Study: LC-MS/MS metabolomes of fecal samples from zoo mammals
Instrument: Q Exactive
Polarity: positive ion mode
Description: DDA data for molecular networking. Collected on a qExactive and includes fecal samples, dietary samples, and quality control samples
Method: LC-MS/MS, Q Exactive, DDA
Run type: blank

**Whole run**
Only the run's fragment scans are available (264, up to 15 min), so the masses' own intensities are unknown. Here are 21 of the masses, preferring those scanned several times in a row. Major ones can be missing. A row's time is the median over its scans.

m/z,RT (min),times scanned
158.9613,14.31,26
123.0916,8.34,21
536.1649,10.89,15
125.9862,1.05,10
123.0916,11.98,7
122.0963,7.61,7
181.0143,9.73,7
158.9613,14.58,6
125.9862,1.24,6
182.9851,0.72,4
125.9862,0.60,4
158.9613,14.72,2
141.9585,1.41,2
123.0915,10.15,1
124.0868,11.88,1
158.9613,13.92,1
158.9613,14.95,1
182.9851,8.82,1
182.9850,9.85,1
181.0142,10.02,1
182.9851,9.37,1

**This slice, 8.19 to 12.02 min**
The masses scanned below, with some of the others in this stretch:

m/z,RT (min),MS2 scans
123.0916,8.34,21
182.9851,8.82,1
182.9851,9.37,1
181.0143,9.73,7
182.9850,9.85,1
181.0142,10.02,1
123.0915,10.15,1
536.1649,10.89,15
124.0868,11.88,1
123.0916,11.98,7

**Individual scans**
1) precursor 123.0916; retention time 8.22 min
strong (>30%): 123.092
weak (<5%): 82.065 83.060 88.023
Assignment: Composition C7H11N2+; not identified further. Estimated probability 0.99.
Annotated peaks: m/z 123.092 precursor; m/z 83.060 C4H7N2+ (C3H4 lost); m/z 82.065 C5H8N+ (C2H3N lost)

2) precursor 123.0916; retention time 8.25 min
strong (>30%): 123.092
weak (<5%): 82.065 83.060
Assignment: Composition C7H11N2+; not identified further. Estimated probability 1.00.
Annotated peaks: m/z 123.092 precursor; m/z 83.060 C4H7N2+ (C3H4 lost); m/z 82.065 C5H8N+ (C2H3N lost)

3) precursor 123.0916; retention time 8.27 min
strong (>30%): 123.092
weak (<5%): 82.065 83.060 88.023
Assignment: Composition C7H11N2+; not identified further. Estimated probability 0.99.
Annotated peaks: m/z 123.092 precursor; m/z 83.060 C4H7N2+ (C3H4 lost); m/z 82.065 C5H8N+ (C2H3N lost)

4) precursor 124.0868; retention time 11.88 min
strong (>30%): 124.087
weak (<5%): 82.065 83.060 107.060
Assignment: Composition C6H10N3+; not identified further. Estimated probability 1.00.
Annotated peaks: m/z 124.087 precursor; m/z 107.060 C6H7N2+ (NH3 lost); m/z 83.060 C4H7N2+ (C2H3N lost); m/z 82.065 C5H8N+ (CH2N2 lost)

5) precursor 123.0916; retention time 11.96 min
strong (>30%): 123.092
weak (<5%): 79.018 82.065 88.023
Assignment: Composition C7H11N2+; not identified further. Estimated probability 0.97.
Annotated peaks: m/z 123.092 precursor; m/z 82.065 C5H8N+ (C2H3N lost)

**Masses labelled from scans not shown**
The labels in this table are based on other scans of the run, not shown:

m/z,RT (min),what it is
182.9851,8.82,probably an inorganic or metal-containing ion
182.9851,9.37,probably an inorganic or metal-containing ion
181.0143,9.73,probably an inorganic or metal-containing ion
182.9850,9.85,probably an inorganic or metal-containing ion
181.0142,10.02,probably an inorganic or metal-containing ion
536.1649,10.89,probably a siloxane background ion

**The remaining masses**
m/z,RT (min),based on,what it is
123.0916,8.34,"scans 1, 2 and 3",C7H11N2+
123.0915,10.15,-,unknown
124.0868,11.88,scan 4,C6H10N3+
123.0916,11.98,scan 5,C7H11N2+